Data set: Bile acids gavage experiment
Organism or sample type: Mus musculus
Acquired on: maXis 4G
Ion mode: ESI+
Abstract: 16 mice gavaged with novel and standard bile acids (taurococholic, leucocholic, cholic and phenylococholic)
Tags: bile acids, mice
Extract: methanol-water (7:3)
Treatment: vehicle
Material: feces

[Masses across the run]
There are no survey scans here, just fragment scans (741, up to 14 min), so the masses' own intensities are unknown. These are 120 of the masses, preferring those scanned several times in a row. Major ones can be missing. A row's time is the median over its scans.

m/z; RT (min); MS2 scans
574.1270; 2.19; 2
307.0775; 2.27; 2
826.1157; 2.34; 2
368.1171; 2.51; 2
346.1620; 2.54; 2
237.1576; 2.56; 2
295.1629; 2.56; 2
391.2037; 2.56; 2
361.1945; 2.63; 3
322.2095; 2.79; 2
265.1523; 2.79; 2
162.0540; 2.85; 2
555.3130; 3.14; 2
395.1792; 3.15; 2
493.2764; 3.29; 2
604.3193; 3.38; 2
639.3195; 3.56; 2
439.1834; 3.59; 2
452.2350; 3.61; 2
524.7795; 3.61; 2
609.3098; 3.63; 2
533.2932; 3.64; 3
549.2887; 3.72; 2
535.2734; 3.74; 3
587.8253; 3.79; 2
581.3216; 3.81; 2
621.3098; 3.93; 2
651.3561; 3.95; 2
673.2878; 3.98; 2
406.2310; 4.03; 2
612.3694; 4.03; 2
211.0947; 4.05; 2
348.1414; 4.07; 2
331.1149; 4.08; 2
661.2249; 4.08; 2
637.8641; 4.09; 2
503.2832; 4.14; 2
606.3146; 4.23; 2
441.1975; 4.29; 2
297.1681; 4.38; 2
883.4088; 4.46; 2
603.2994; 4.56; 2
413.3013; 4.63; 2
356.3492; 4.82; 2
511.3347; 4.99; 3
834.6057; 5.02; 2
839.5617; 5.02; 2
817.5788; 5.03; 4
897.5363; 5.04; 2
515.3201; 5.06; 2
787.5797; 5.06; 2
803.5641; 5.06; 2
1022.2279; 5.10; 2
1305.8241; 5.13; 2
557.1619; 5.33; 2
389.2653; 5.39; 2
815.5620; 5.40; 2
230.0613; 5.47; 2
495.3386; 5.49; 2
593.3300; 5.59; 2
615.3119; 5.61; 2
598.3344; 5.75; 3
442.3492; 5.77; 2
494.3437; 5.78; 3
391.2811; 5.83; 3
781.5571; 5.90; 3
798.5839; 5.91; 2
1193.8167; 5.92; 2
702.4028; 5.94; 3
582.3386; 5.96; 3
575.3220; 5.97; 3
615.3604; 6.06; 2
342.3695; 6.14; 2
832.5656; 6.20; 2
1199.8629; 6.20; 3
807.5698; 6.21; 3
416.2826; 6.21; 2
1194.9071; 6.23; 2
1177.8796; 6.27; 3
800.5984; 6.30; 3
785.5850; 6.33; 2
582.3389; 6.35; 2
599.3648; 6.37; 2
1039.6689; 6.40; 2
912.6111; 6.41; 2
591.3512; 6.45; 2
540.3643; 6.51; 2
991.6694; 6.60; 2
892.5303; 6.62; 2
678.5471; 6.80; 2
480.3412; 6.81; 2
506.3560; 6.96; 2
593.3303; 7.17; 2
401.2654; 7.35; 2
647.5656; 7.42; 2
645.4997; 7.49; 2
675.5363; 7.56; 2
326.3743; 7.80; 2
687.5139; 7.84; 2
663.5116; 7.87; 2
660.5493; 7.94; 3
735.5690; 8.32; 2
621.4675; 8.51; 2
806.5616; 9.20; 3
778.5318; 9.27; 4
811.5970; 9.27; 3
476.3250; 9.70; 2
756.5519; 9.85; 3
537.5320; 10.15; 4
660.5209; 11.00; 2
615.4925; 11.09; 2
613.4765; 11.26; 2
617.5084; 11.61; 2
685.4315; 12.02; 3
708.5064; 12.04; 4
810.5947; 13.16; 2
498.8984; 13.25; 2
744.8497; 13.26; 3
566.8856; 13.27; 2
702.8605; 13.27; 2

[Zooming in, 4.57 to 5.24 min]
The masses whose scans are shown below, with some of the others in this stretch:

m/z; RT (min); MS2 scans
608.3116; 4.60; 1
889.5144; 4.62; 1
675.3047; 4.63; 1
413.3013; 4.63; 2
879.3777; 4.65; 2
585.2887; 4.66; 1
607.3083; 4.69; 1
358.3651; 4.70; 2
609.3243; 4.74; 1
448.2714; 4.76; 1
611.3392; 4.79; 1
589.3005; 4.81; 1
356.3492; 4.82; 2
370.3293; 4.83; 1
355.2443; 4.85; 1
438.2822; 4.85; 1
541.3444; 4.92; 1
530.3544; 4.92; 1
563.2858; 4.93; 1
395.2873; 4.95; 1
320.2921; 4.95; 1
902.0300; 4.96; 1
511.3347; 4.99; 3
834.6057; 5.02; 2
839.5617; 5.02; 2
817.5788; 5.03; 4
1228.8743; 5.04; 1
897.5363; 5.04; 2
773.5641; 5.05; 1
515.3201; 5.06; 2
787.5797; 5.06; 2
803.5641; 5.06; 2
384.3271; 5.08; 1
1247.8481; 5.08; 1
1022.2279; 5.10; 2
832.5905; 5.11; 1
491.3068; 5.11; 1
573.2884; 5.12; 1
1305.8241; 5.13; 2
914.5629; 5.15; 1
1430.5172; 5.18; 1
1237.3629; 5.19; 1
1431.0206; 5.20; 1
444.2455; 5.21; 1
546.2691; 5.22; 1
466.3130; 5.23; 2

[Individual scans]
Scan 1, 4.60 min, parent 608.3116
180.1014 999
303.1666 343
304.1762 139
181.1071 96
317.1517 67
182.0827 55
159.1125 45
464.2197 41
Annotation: C33H43N4O7+; most likely C33H42N4O7 as [M+H]+. No structure assigned. Estimated probability 0.78. Likely class: Tetrapyrroles and derivatives. What was isolated is the M+1 isotope of that ion.

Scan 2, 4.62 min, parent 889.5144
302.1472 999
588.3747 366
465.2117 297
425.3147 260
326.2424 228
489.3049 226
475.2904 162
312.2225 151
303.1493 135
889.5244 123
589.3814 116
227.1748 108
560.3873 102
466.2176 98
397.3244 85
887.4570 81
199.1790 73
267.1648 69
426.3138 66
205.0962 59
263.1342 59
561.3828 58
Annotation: [M+H]+ of C47H68N8O9; a weak lead is CC(C)CC(N)C(=O)NC(CC(C)C)C(=O)NC(C(=O)NC(C(=O)NC(Cc1ccc(O)cc1)C(=O)N1CCCC1C(=O)NC(Cc1c[nH]c2ccccc12)C(=O)O)C(C)C)C(C)C or something close to it. Estimated probability 0.63. Likely class: Polypeptides.
Annotated peaks:
- 205.0962 C11H13N2O2+
- 227.1748 C12H23N2O2+
- 263.1342 C9H19N4O5+
- 397.3244 C15H41N8O4+
- 426.3138 C31H40N+
- 560.3873 C40H50NO+
- 561.3828 C39H49N2O+
- 588.3747 C31H50N5O6+
- 889.5244 precursor

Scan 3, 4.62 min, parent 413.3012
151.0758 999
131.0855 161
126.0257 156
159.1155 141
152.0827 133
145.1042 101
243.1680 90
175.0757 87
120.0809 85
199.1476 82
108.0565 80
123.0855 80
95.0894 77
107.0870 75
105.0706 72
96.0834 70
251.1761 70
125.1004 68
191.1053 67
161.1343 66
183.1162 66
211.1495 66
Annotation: Composition C27H41O3+; not identified further. Estimated probability 0.98.
Structure candidates, most likely first:
- Calcipotriol, C=C1C(=CC=C2CCCC3(C)C2CCC3C(C)C=CC(O)C2CC2)CC(O)CC1O as [M+H]+: 27%
- C=C1C(=CC=C2CCCC3(C)C2CCC3C(C)C=CCC(C)(O)CO)CC(O)CC1O as [M+H-H2O]+: 6%
- CC(C=CC(O)C1CC1)C1CCC2C1(C)CCCC21C2CC3=C(CC(O)CC3O)C21 as [M+H]+: 6%
- none of these: 61%
Annotated peaks:
- 105.0706 C8H9+
- 131.0855 C10H11+
- 151.0758 C9H11O2+
- 152.0827 C9H12O2+•
- 175.0757 C11H11O2+
- 183.1162 C14H15+
- 199.1476 C15H19+

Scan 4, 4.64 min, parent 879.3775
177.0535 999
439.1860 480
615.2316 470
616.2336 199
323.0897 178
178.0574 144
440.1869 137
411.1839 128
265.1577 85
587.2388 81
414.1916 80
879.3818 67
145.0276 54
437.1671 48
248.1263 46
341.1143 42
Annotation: C48H55N4O12+; most likely C48H54N4O12 as [M+H]+. No structure assigned. Estimated probability 0.73.
Annotated peaks:
- 145.0276 C9H5O2+
- 265.1577 C19H21O+
- 323.0897 C17H13N3O4+•
- 341.1143 C18H17N2O5+
- 411.1839 C30H23N2+
- 414.1916 C23H28NO6+
- 437.1671 C19H25N4O8+
- 439.1860 C24H27N2O6+
- 587.2388 C33H35N2O8+
- 879.3818 precursor

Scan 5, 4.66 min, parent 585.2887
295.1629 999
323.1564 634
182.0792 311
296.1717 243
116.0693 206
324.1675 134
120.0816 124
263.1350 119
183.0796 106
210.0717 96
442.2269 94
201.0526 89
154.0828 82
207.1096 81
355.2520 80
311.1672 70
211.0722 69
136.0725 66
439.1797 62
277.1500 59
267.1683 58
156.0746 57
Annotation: Tentative composition C30H41N4O8+. A better scan would help confirm this. Estimated probability 0.72.
Annotated peaks:
- 120.0816 C8H10N+
- 136.0725 C3H10N3O3+
- 154.0828 C3H12N3O4+
- 210.0717 C5H12N3O6+
- 211.0722 C9H11N2O4+
- 263.1350 C9H19N4O5+
- 277.1500 C10H21N4O5+
- 296.1717 C15H24N2O4+•
- 323.1564 C11H23N4O7+
- 324.1675 C16H24N2O5+•

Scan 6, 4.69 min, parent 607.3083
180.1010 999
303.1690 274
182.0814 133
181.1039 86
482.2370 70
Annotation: C33H43N4O7+; most likely C33H42N4O7 as [M+H]+. No structure assigned. Estimated probability 0.85. Likely class: Tetrapyrroles and derivatives.
Annotated peaks:
- 180.1010 C10H14NO2+
- 182.0814 C9H12NO3+
- 303.1690 C17H23N2O3+

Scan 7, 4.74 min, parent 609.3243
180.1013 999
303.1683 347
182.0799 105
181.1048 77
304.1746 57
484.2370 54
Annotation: C33H45N4O7+; most likely C33H44N4O7 as [M+H]+. No structure assigned. Estimated probability 0.86. Likely class: Tetrapyrroles and derivatives.
Annotated peaks:
- 180.1013 C10H14NO2+
- 182.0799 C7H10N4O2+•

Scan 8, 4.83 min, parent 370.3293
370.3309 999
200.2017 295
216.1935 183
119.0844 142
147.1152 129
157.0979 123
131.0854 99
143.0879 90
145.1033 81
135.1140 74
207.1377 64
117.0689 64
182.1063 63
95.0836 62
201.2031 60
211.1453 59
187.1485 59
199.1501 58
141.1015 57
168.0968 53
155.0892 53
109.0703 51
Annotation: Tentative composition C22H44NO3+.

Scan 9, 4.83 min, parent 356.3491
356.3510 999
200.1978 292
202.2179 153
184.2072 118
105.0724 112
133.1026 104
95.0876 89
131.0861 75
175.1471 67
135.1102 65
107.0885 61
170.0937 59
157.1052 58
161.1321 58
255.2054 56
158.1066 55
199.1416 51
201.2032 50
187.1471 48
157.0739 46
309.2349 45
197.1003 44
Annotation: Tentative composition C22H46NO2+.

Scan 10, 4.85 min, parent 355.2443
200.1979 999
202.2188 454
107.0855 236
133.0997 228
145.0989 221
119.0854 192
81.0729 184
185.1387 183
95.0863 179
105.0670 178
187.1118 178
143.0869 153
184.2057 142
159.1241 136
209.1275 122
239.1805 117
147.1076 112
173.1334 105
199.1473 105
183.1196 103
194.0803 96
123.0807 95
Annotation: Fragments with one fitting formula: 159.1241 C6H15N4O+, 123.0807 C8H11O+, 119.0854 C9H11+, 107.0855 C8H11+. No confident formula. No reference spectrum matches.

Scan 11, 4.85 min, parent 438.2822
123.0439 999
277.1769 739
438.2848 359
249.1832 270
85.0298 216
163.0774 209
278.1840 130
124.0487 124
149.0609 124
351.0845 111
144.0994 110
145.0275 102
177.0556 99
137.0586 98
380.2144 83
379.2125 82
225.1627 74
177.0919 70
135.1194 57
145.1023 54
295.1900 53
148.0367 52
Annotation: Tentative composition C24H40NO6+. A better scan would help confirm this.

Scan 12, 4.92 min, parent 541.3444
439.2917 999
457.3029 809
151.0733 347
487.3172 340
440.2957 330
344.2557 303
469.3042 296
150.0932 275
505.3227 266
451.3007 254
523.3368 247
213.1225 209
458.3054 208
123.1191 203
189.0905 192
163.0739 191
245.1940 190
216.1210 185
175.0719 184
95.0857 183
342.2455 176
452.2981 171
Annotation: Tentative composition C28H49N2O8+. Estimated probability 0.75.
Annotated peaks:
- 95.0857 C7H11+
- 175.0719 C6H11N2O4+
- 189.0905 C12H13O2+
- 213.1225 C10H17N2O3+
- 439.2917 C24H41NO6+•
- 451.3007 C21H43N2O8+ (loss of C7H6)
- 457.3029 C24H43NO7+•
- 469.3042 C28H41N2O4+
- 487.3172 C28H43N2O5+ (loss of 3 H2O)
- 523.3368 C28H47N2O7+ (loss of H2O)

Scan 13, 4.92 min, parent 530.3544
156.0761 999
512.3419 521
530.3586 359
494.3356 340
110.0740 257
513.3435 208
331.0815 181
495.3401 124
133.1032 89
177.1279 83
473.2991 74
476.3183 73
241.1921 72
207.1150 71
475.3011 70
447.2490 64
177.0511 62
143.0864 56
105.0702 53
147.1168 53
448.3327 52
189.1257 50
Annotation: [M+H]+ of C30H47N3O5; probably His-CDCA, CC(CCC(=O)NC(Cc1cnc[nH]1)C(=O)O)C1CCC2C3C(O)CC4CC(O)CCC4(C)C3CCC12C or a near isomer. Estimated probability 0.72. Likely class: Steroids and steroid derivatives. A better scan would help confirm this.
Annotated peaks:
- 105.0702 C8H9+
- 143.0864 C11H11+
- 147.1168 C11H15+
- 156.0761 C6H10N3O2+
- 177.0511 C5H9N2O5+
- 177.1279 C12H17O+
- 448.3327 C29H42N3O+
- 473.2991 C27H41N2O5+ (loss of C3H7N)
- 494.3356 C30H44N3O3+ (loss of 2 H2O)
- 530.3586 precursor

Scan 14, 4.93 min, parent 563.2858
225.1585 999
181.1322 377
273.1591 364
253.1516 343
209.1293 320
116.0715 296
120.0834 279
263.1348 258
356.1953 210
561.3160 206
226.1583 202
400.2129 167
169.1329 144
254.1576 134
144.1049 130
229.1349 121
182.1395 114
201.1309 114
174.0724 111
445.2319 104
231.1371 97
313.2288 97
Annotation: Tentative composition C28H43N4O6S+. Estimated probability 0.53.
Annotated peaks:
- 116.0715 C5H10NO2+
- 120.0834 C5H14NS+
- 169.1329 C9H17N2O+
- 201.1309 C11H21OS+
- 209.1293 C11H17N2O2+
- 226.1583 C16H20N+
- 231.1371 C15H19O2+
- 263.1348 C9H19N4O5+
- 273.1591 C16H21N2O2+
- 356.1953 C20H26N3O3+
- 400.2129 C23H30NO5+
- 445.2319 C24H33N2O6+

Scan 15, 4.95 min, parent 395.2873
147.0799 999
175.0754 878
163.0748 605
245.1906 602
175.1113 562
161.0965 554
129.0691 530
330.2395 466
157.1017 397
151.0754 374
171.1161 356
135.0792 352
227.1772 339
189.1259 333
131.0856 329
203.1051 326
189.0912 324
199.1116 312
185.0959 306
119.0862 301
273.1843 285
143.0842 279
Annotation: Ranked ion formulas (unconfirmed): C22H39N2O4+ 0.56. If right, neutral C22H38N2O4, [M+H]+. If C22H39N2O4+: assigned ions: 245.1906 C17H25O+, 199.1116 C14H15O+, 189.0912 C12H13O2+, 185.0959 C13H13O+, 175.1113 C12H15O+, 175.0754 C11H11O2+, 171.1161 C13H15+, 163.0748 C10H11O2+, 161.0965 C11H13O+, 157.1017 C12H13+, 151.0754 C9H11O2+, 147.0799 C10H11O+, 131.0856 C10H11+, 129.0691 C10H9+, 119.0862 C9H11+. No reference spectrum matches.

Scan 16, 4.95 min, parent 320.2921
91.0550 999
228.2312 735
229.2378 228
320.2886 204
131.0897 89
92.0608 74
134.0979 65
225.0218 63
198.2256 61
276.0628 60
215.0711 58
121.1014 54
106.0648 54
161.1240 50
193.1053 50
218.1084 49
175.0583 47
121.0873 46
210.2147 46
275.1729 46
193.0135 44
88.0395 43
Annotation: Composition C21H38NO+; not identified further. A better scan would help confirm this. Estimated probability 0.92.
Annotated peaks:
- 91.0550 C7H7+
- 106.0648 C7H8N+
- 121.1014 C9H13+
- 228.2312 C14H30NO+ (loss of C7H8)

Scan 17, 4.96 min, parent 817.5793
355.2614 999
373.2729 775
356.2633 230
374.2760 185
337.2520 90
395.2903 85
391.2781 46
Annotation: Composition C48H81O10+; not identified further. Estimated probability 1.00. Likely class: Steroids and steroid derivatives.
Annotated peaks:
- 337.2520 C24H33O+
- 355.2614 C24H35O2+
- 373.2729 C24H37O3+

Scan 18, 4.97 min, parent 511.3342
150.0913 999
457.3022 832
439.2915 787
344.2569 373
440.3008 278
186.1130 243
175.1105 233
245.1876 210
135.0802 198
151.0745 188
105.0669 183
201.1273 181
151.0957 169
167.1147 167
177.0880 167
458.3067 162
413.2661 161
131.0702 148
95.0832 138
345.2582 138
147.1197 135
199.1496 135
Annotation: C27H47N2O7+; most likely C27H46N2O7 as [M+H]+. No structure assigned. A better scan would help confirm this. Estimated probability 0.73.
Annotated peaks:
- 131.0702 C6H11O3+
- 135.0802 C9H11O+
- 150.0913 C9H12NO+
- 151.0745 C9H11O2+
- 186.1130 C9H16NO3+
- 201.1273 C14H17O+
- 344.2569 C22H34NO2+
- 413.2661 C21H37N2O6+ (loss of C6H10O)
- 439.2915 C24H41NO6+•
- 440.3008 C24H42NO6+ (loss of C3H5NO)
- 457.3022 C24H43NO7+•

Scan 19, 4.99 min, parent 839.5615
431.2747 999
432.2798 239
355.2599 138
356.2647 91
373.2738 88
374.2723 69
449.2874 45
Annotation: Composition C48H80NaO10+; not identified further. Estimated probability 1.00. Likely class: Steroids and steroid derivatives.
Annotated peaks:
- 355.2599 C22H36NaO2+
- 373.2738 C24H37O3+
- 449.2874 C24H42NaO6+

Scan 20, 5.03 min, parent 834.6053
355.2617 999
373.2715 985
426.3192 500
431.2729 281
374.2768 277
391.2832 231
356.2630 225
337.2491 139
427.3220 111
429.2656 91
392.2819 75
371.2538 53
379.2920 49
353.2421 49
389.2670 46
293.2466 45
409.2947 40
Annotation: Composition C48H84NO10+; not identified further.

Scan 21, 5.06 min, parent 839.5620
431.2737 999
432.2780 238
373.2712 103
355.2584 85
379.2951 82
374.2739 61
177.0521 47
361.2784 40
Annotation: Composition C48H80NaO10+; not identified further. Estimated probability 1.00. Likely class: Steroids and steroid derivatives.
Annotated peaks:
- 177.0521 C8H10NaO3+
- 373.2712 C22H38NaO3+
- 431.2737 C33H35+

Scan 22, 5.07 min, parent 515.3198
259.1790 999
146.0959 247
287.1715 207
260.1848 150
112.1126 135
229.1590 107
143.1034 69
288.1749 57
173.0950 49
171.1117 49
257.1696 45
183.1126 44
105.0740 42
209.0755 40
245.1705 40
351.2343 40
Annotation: C28H43N4O5+; most likely C28H42N4O5 as [M+H]+. No structure assigned.

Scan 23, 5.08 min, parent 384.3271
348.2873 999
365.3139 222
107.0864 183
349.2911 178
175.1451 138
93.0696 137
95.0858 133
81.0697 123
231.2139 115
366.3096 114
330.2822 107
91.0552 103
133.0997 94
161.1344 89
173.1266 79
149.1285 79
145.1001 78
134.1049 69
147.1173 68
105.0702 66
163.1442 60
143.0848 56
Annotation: Fragments with one fitting formula: 163.1442 C7H19N2O2+, 149.1285 C6H17N2O2+, 147.1173 C11H15+, 143.0848 C11H11+, 105.0702 C8H9+, 95.0858 C7H11+, 93.0696 C7H9+, 81.0697 C6H9+. No confident formula. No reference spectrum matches.

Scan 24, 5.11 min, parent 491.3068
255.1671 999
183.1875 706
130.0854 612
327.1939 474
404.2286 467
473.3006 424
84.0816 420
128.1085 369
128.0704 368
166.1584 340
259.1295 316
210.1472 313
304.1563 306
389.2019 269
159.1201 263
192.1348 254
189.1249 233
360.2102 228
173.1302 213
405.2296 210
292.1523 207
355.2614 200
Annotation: Tentative composition C27H43N2O6+. A better scan would help confirm this.

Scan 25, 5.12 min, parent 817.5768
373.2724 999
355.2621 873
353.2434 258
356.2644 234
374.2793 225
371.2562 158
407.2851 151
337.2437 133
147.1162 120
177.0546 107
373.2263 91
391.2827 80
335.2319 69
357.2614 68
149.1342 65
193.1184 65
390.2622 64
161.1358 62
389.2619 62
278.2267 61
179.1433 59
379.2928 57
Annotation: Composition C48H81O10+; not identified further. Estimated probability 1.00. Likely class: Steroids and steroid derivatives.
Annotated peaks:
- 147.1162 C11H15+
- 177.0546 C10H9O3+
- 179.1433 C12H19O+
- 355.2621 C24H35O2+
- 371.2562 C24H35O3+
- 373.2724 C24H37O3+
- 391.2827 C24H39O4+

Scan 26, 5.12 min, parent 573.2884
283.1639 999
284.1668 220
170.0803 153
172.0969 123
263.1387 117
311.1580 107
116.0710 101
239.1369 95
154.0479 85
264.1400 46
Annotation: Tentative composition C29H41N4O8+. A better scan would help confirm this. Estimated probability 0.71.
Annotated peaks:
- 116.0710 C5H10NO2+
- 170.0803 C8H12NO3+
- 172.0969 C8H14NO3+
- 263.1387 C14H19N2O3+
- 283.1639 C14H23N2O4+

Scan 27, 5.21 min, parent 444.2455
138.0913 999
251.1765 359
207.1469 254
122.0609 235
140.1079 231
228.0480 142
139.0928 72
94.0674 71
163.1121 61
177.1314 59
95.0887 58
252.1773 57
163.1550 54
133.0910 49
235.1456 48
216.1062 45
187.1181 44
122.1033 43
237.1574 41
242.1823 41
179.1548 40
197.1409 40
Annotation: Fragments with one fitting formula: 163.1550 C6H19N4O+, 163.1121 C11H15O+, 138.0913 C8H12NO+. No confident formula. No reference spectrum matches.

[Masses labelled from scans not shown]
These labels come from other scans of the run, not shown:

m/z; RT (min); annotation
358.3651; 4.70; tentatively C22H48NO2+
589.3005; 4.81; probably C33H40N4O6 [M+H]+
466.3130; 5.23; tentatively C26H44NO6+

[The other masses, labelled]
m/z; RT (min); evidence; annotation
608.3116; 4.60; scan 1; perhaps an isotope peak of C33H43N4O7+
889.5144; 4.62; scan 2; tentatively CC(C)CC(N)C(=O)NC(CC(C)C)C(=O)NC(C(=O)NC(C(=O)NC(Cc1ccc(O)cc1)C(=O)N1CCCC1C(=O)NC(Cc1c[nH]c2ccccc12)C(=O)O)C(C)C)C(C)C or an isomer, C47H68N8O9 [M+H]+
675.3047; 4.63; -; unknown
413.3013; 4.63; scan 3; C27H41O3+
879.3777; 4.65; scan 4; probably C48H54N4O12 [M+H]+
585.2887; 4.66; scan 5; tentatively C30H41N4O8+
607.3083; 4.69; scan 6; probably C33H42N4O7 [M+H]+
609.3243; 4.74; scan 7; probably C33H44N4O7 [M+H]+
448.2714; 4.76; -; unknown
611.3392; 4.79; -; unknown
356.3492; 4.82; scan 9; tentatively C22H46NO2+
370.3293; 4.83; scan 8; tentatively C22H44NO3+
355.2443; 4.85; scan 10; unknown
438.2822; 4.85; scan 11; tentatively C24H40NO6+
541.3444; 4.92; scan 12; tentatively C28H49N2O8+
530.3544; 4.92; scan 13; likely His-CDCA or an isomer, C30H47N3O5 [M+H]+
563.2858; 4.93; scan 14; tentatively C28H43N4O6S+
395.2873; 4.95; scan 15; unknown
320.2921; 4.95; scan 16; probably C21H38NO+
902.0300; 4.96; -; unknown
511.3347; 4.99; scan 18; probably C27H46N2O7 [M+H]+
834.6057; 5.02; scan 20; probably C48H84NO10+
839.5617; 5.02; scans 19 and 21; C48H80NaO10+
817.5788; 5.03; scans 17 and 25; C48H81O10+
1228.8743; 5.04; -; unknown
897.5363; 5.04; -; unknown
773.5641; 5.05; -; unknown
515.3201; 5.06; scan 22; probably C28H42N4O5 [M+H]+
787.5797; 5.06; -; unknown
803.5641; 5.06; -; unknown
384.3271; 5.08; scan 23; unknown
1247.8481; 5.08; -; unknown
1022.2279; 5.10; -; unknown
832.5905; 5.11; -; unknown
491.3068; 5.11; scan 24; tentatively C27H43N2O6+
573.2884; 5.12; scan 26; tentatively C29H41N4O8+
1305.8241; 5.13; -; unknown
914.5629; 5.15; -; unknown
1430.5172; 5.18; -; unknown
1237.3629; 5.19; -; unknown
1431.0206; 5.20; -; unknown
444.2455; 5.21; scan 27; unknown
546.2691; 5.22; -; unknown